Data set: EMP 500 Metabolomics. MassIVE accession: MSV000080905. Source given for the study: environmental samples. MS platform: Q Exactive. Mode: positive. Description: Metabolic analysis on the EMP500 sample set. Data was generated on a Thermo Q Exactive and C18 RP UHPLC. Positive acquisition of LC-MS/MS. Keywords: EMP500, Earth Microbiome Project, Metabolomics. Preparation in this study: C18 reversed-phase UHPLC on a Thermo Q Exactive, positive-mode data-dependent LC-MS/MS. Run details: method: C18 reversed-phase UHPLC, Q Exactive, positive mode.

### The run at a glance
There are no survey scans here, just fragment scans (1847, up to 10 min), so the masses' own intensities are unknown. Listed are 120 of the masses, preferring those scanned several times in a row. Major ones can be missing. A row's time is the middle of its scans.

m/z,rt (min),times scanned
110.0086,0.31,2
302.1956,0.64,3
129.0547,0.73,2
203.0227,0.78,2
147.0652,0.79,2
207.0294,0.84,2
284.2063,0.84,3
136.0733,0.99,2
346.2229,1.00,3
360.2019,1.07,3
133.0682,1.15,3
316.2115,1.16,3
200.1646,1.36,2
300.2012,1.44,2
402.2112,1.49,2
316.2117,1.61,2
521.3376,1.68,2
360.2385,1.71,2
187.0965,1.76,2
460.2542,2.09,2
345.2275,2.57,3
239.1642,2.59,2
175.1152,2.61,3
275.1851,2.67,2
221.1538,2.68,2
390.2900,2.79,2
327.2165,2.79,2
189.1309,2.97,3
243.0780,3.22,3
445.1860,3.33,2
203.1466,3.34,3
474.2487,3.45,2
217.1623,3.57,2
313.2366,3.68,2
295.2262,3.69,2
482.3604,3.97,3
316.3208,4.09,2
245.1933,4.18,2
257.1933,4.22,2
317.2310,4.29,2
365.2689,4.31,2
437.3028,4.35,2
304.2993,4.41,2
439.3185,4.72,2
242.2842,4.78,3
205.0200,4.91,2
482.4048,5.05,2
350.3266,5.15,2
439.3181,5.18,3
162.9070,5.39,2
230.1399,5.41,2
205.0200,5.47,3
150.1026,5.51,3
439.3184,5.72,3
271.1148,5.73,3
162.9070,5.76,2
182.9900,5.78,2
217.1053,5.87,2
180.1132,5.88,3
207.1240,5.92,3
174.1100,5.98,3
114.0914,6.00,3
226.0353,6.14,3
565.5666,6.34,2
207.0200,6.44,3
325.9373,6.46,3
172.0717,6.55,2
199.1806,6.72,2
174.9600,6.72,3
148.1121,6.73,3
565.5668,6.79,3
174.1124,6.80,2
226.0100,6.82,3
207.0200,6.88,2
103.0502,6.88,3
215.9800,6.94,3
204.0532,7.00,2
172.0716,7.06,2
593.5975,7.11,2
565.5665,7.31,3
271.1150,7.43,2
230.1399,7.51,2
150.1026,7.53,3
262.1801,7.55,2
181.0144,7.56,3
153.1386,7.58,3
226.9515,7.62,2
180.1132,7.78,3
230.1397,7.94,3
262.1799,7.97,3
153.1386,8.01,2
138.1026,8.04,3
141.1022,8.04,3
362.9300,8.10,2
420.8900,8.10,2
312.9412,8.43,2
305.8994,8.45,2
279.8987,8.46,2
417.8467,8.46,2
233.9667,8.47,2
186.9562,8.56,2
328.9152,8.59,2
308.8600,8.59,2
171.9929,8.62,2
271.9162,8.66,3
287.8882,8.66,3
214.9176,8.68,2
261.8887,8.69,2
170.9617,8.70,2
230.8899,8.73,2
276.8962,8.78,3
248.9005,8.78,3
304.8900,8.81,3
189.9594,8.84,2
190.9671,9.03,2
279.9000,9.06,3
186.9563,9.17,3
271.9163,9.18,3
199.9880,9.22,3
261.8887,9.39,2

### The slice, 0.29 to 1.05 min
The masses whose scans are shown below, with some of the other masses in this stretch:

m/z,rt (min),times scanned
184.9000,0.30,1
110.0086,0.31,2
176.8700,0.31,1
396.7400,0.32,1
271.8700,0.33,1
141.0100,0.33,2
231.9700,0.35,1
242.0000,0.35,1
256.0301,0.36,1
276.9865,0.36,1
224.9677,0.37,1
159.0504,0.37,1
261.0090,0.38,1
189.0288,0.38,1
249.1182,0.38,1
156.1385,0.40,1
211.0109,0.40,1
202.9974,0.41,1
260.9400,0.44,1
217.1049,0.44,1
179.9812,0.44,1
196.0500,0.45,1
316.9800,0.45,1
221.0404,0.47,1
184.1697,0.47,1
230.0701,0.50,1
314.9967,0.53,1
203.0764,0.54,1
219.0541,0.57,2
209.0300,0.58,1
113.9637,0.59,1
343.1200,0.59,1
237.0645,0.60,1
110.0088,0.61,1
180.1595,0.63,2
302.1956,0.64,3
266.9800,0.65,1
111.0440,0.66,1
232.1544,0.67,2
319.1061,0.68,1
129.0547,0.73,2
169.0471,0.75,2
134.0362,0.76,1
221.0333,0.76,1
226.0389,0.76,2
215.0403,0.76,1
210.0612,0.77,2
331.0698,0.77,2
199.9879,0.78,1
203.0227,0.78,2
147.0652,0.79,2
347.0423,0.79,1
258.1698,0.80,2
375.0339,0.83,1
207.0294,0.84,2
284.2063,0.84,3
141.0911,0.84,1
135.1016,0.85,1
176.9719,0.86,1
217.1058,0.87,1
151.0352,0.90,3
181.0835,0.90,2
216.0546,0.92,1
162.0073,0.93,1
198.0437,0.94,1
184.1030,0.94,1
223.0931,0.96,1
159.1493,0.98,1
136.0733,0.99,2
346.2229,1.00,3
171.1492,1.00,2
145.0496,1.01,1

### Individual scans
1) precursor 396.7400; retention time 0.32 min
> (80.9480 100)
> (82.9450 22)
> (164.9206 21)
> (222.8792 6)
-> Likely inorganic or metal-containing ion. (p = 0.80)

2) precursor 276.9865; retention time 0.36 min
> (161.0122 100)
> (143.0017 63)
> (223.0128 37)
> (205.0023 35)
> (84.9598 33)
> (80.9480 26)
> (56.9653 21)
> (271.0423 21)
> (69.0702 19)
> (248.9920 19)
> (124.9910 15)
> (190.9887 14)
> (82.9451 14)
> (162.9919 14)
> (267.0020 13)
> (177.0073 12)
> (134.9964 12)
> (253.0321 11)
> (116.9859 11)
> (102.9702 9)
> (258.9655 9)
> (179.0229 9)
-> Probably not a sample metabolite as such: calcium adduct ion, CaC7H9O9+. (p = 0.80)

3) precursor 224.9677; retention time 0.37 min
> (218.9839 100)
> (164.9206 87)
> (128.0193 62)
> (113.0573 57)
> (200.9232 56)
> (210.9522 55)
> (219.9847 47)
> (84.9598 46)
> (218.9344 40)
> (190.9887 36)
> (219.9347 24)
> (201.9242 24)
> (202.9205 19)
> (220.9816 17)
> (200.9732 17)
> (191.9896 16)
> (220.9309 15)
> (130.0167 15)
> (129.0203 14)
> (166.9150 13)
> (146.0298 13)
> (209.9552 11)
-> Likely inorganic or metal-containing ion. (p = 0.65)

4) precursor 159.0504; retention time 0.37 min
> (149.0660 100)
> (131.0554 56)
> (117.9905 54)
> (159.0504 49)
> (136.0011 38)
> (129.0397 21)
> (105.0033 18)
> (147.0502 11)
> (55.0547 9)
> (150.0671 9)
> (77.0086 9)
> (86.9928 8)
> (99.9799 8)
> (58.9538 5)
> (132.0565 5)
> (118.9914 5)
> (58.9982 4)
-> Probably not a sample metabolite as such: magnesium adduct ion, MgC5H11O4+. (p = 0.62)

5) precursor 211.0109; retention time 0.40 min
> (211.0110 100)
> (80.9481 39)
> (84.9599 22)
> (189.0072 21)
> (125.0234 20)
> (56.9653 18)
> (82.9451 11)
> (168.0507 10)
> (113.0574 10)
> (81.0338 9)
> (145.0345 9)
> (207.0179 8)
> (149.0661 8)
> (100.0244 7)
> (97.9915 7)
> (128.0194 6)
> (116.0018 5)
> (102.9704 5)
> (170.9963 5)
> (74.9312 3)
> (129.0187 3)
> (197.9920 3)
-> Fragments with one fitting formula: 129.0187 C5H5O4+.

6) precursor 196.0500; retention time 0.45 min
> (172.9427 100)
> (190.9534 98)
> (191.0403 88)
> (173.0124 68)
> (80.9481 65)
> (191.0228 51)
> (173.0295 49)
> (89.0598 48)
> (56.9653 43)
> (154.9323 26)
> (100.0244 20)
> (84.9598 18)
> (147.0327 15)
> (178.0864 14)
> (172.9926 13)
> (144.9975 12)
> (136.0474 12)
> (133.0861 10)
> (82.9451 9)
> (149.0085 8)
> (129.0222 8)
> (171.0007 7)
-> Fragments with one fitting formula: 133.0861 C6H13O3+, 89.0598 C4H9O2+. Possible markers: 89.0598 (polyethylene glycol unit).

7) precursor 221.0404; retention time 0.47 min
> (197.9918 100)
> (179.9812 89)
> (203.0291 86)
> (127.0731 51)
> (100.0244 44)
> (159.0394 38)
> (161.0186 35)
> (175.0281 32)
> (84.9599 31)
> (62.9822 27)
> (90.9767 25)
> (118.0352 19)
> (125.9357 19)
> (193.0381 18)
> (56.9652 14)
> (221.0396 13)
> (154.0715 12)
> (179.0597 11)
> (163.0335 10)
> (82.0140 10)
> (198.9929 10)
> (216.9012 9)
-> Mass differences fit H2O to 203.0291, C2H4O2 to 161.0186.

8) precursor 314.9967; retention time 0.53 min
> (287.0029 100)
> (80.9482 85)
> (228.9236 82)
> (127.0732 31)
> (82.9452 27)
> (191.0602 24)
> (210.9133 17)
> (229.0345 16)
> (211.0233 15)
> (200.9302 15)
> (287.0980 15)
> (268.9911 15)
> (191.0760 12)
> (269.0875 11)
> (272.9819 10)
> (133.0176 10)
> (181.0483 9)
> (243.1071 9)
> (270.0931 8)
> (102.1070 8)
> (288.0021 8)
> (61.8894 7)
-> Mass differences fit CO to 287.0029, CH2O2 to 268.9911.

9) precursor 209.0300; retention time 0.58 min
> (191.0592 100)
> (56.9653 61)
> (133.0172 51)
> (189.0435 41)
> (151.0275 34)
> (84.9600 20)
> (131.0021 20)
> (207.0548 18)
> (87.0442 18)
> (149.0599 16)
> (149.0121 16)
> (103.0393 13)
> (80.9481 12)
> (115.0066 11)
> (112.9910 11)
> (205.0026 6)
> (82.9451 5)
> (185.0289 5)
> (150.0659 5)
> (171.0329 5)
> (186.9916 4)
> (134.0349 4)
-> Fragments with one fitting formula: 103.0393 C4H7O3+.

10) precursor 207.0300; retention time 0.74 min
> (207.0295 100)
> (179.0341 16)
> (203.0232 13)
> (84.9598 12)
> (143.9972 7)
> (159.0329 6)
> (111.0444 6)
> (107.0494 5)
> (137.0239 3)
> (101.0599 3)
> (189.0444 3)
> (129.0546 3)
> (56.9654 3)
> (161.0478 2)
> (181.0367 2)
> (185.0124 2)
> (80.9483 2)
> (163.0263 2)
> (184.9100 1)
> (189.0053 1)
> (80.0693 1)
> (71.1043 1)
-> Ion formula probably C10H7O5+. A better scan would help confirm this.

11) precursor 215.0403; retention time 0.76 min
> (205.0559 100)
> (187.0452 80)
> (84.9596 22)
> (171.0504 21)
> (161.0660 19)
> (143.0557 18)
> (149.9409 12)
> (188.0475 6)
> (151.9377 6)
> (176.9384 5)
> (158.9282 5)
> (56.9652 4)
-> Mass differences fit CO to 187.0452, CO2 to 171.0504.

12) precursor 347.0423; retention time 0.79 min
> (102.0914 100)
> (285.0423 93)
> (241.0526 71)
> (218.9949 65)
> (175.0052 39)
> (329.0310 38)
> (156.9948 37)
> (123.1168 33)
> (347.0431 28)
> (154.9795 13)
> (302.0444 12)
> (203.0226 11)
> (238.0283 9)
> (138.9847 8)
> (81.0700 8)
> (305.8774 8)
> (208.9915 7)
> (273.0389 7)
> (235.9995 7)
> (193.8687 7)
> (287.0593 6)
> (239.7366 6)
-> Formula candidates: C15H12N2O6P+, score 0.10. Mass differences fit H2O to 329.0310. Fragments with one fitting formula: 123.1168 C9H15+, 81.0700 C6H9+.

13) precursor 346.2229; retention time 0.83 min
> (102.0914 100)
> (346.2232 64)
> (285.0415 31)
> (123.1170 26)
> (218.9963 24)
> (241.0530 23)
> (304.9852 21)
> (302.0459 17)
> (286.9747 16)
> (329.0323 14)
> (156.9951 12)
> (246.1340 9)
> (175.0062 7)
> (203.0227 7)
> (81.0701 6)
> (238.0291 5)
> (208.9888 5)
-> Ion formula probably C17H32NO6+.

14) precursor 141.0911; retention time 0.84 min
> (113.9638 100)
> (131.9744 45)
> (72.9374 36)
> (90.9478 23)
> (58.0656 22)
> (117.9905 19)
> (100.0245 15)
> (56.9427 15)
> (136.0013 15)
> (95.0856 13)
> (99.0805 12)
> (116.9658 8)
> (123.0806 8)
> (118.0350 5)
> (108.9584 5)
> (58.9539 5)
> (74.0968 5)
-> Ion C8H13O2+, likely [M+H]+ of C8H12O2; structure open. Much of the strong signal is not assigned to this ion.

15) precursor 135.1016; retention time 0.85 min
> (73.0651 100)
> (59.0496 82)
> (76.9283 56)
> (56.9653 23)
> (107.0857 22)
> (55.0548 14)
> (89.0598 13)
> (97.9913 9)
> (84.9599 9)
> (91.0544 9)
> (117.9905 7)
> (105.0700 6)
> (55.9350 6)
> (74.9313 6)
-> Tentatively 2-(2-Ethoxyethoxy)ethanol, CCOCCOCCO (C6H14O3, [M+H]+). (p = 0.59). Likely class: Organooxygen compounds.
Structure candidates for C6H14O3 [M+H]+, most likely first:
- 0.59 2-(2-Ethoxyethoxy)ethanol, CCOCCOCCO
- 0.04 2-(1-ethoxyethoxy)ethanol, CCOC(C)OCCO
- 0.37 other
Peak assignments:
- m/z 89.0598 C4H9O2+ (loss of C2H6O)
- m/z 73.0651 C4H9O+ (loss of C2H6O2)
- m/z 59.0496 C3H7O+ (loss of C3H8O2)
- m/z 55.0548 C4H7+

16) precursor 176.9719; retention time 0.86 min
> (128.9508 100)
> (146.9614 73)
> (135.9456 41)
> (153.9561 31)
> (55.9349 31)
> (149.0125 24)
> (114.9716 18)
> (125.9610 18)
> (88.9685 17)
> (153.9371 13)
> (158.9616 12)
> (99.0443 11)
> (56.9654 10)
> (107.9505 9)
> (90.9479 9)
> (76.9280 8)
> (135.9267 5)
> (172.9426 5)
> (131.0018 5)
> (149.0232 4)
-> Likely inorganic or metal-containing ion. (p = 0.80)

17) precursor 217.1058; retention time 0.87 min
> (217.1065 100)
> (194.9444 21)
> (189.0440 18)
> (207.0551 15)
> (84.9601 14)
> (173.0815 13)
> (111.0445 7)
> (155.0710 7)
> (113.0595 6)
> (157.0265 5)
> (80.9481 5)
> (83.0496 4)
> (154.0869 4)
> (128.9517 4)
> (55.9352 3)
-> Ion formula probably C10H17O5+. A better scan would help confirm this.

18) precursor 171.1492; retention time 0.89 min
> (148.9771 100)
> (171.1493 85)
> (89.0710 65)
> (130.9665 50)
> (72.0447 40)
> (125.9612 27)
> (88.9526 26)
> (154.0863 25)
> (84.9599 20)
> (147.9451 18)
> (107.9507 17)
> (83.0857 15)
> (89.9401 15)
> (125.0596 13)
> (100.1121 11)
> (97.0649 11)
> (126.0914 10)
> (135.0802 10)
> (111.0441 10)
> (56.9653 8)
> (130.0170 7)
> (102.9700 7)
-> Ion formula probably C9H19N2O+. Much of the strong signal is not assigned to this ion.

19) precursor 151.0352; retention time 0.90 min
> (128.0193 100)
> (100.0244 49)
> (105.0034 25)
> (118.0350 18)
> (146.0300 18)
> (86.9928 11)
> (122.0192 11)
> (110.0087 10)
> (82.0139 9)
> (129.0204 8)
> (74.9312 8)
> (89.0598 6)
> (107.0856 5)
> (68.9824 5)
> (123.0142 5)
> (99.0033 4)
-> Probably not a sample metabolite as such: magnesium adduct ion, MgC5H7N2O2+. (p = 0.79)

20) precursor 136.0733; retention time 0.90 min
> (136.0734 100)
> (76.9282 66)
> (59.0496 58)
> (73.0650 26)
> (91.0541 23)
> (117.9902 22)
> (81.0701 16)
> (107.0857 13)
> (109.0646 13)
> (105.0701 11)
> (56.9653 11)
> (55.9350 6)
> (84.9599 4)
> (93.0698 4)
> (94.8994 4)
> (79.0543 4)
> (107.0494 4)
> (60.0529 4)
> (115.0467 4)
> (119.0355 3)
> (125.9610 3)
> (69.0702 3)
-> The ion is C6H11NNaO+. Another ion of the same compound would help confirm this.

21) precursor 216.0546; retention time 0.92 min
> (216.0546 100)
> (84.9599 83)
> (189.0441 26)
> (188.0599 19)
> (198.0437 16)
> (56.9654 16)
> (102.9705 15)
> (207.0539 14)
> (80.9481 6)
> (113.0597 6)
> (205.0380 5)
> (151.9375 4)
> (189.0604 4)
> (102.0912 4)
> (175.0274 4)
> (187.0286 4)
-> Probably not a sample metabolite as such: calcium adduct ion, CaC7H14NO4+. (p = 0.60)

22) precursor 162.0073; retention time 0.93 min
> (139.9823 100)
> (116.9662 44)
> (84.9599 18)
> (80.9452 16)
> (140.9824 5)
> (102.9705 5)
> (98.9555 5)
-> Likely inorganic or metal-containing ion. (p = 0.80)

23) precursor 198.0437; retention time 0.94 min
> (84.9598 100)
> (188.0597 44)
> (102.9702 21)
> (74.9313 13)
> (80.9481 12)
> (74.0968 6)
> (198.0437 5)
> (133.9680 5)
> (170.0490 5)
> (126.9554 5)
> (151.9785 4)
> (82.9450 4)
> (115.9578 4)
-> Probably not a sample metabolite as such: calcium adduct ion, CaC7H12NO3+. (p = 0.64)

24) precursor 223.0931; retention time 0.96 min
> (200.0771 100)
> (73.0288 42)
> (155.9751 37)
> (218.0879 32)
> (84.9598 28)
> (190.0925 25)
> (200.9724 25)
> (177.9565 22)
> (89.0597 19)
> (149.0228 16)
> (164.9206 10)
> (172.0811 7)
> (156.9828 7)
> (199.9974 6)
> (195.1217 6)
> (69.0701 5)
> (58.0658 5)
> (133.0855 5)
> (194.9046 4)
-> Ion formula probably C10H16NaO4+. Another ion of the same compound would help confirm this. Much of the strong signal is not assigned to this ion.

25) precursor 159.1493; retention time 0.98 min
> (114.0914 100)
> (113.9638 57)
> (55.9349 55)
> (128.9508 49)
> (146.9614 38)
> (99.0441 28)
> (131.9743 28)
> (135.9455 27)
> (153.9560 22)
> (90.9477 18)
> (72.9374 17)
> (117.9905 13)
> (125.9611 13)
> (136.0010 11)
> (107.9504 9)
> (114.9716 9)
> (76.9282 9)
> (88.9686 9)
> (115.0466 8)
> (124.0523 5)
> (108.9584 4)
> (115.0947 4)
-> Likely inorganic or metal-containing ion. (p = 0.80)

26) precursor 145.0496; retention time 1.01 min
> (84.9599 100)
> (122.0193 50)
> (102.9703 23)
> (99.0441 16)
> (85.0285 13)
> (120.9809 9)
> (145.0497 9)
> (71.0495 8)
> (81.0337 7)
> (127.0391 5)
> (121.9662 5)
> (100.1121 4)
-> Ion formula probably C6H9O4+. Much of the strong signal is not assigned to this ion.

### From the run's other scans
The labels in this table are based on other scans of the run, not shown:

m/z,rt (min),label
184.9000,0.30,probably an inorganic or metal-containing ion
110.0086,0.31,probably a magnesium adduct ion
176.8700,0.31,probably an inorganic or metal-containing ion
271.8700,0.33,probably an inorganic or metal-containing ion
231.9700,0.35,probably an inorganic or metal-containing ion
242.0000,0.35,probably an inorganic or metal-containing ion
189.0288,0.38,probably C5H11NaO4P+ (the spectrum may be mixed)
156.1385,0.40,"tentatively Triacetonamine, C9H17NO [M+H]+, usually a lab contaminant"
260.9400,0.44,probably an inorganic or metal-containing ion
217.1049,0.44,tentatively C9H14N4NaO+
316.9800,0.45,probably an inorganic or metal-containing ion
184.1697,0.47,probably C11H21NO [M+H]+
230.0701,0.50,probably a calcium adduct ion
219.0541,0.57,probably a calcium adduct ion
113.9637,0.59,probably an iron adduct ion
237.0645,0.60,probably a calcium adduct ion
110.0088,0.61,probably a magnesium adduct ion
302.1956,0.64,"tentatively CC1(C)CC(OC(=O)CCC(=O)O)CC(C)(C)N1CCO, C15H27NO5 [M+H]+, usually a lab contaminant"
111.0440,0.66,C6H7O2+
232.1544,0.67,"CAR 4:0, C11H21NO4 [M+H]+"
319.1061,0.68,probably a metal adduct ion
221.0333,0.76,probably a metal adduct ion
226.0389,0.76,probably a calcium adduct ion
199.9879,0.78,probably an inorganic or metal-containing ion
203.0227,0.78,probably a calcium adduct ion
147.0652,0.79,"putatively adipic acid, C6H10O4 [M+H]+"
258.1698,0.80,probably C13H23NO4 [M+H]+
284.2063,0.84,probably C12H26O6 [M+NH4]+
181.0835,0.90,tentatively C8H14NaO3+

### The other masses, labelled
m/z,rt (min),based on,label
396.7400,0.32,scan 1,probably an inorganic or metal-containing ion
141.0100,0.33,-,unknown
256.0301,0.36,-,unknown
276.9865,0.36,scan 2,probably a calcium adduct ion
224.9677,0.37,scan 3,probably an inorganic or metal-containing ion
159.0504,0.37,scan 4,probably a magnesium adduct ion
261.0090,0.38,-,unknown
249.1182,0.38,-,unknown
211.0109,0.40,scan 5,unknown
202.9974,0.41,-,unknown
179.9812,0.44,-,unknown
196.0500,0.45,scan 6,unknown
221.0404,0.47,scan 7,unknown
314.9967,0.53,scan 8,unknown
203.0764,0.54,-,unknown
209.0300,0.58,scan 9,unknown
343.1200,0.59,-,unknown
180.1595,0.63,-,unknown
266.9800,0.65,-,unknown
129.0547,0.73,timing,probably [M+H-H2O]+ of the molecule that gives 147.0652 (putatively adipic acid)
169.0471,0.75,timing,probably [M+Na]+ of the molecule that gives 147.0652 (putatively adipic acid)
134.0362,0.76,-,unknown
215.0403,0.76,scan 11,unknown
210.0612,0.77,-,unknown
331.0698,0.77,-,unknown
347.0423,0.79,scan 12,unknown
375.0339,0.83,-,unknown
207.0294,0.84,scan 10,tentatively C10H7O5+
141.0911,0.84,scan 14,probably C8H12O2 [M+H]+ (the spectrum may be mixed)
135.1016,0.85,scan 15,"tentatively 2-(2-Ethoxyethoxy)ethanol, C6H14O3 [M+H]+, usually a lab contaminant"
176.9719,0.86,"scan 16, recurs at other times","probably an inorganic or metal-containing ion (perhaps background, or a peak's tail)"
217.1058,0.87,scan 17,tentatively C10H17O5+
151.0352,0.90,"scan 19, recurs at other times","probably a magnesium adduct ion (perhaps background, or a peak's tail)"
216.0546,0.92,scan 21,probably a calcium adduct ion
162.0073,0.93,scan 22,probably an inorganic or metal-containing ion
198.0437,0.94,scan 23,probably a calcium adduct ion
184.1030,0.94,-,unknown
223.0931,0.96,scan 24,tentatively C10H16NaO4+ (the spectrum may be mixed)
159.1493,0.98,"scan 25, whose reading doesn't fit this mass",unknown
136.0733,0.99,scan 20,probably C6H11NNaO+
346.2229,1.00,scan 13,tentatively C17H32NO6+
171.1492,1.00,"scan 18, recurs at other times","tentatively C9H19N2O+ (the spectrum may be mixed) (perhaps background, or a peak's tail)"
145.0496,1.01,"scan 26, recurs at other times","tentatively C6H9O4+ (the spectrum may be mixed) (perhaps background, or a peak's tail)"

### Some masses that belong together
- At 0.79 min, 3 masses probably come from one molecule, putatively adipic acid (C6H10O4): 147.0652 [M+H]+, 169.0471 [M+Na]+ and 129.0547 [M+H-H2O]+.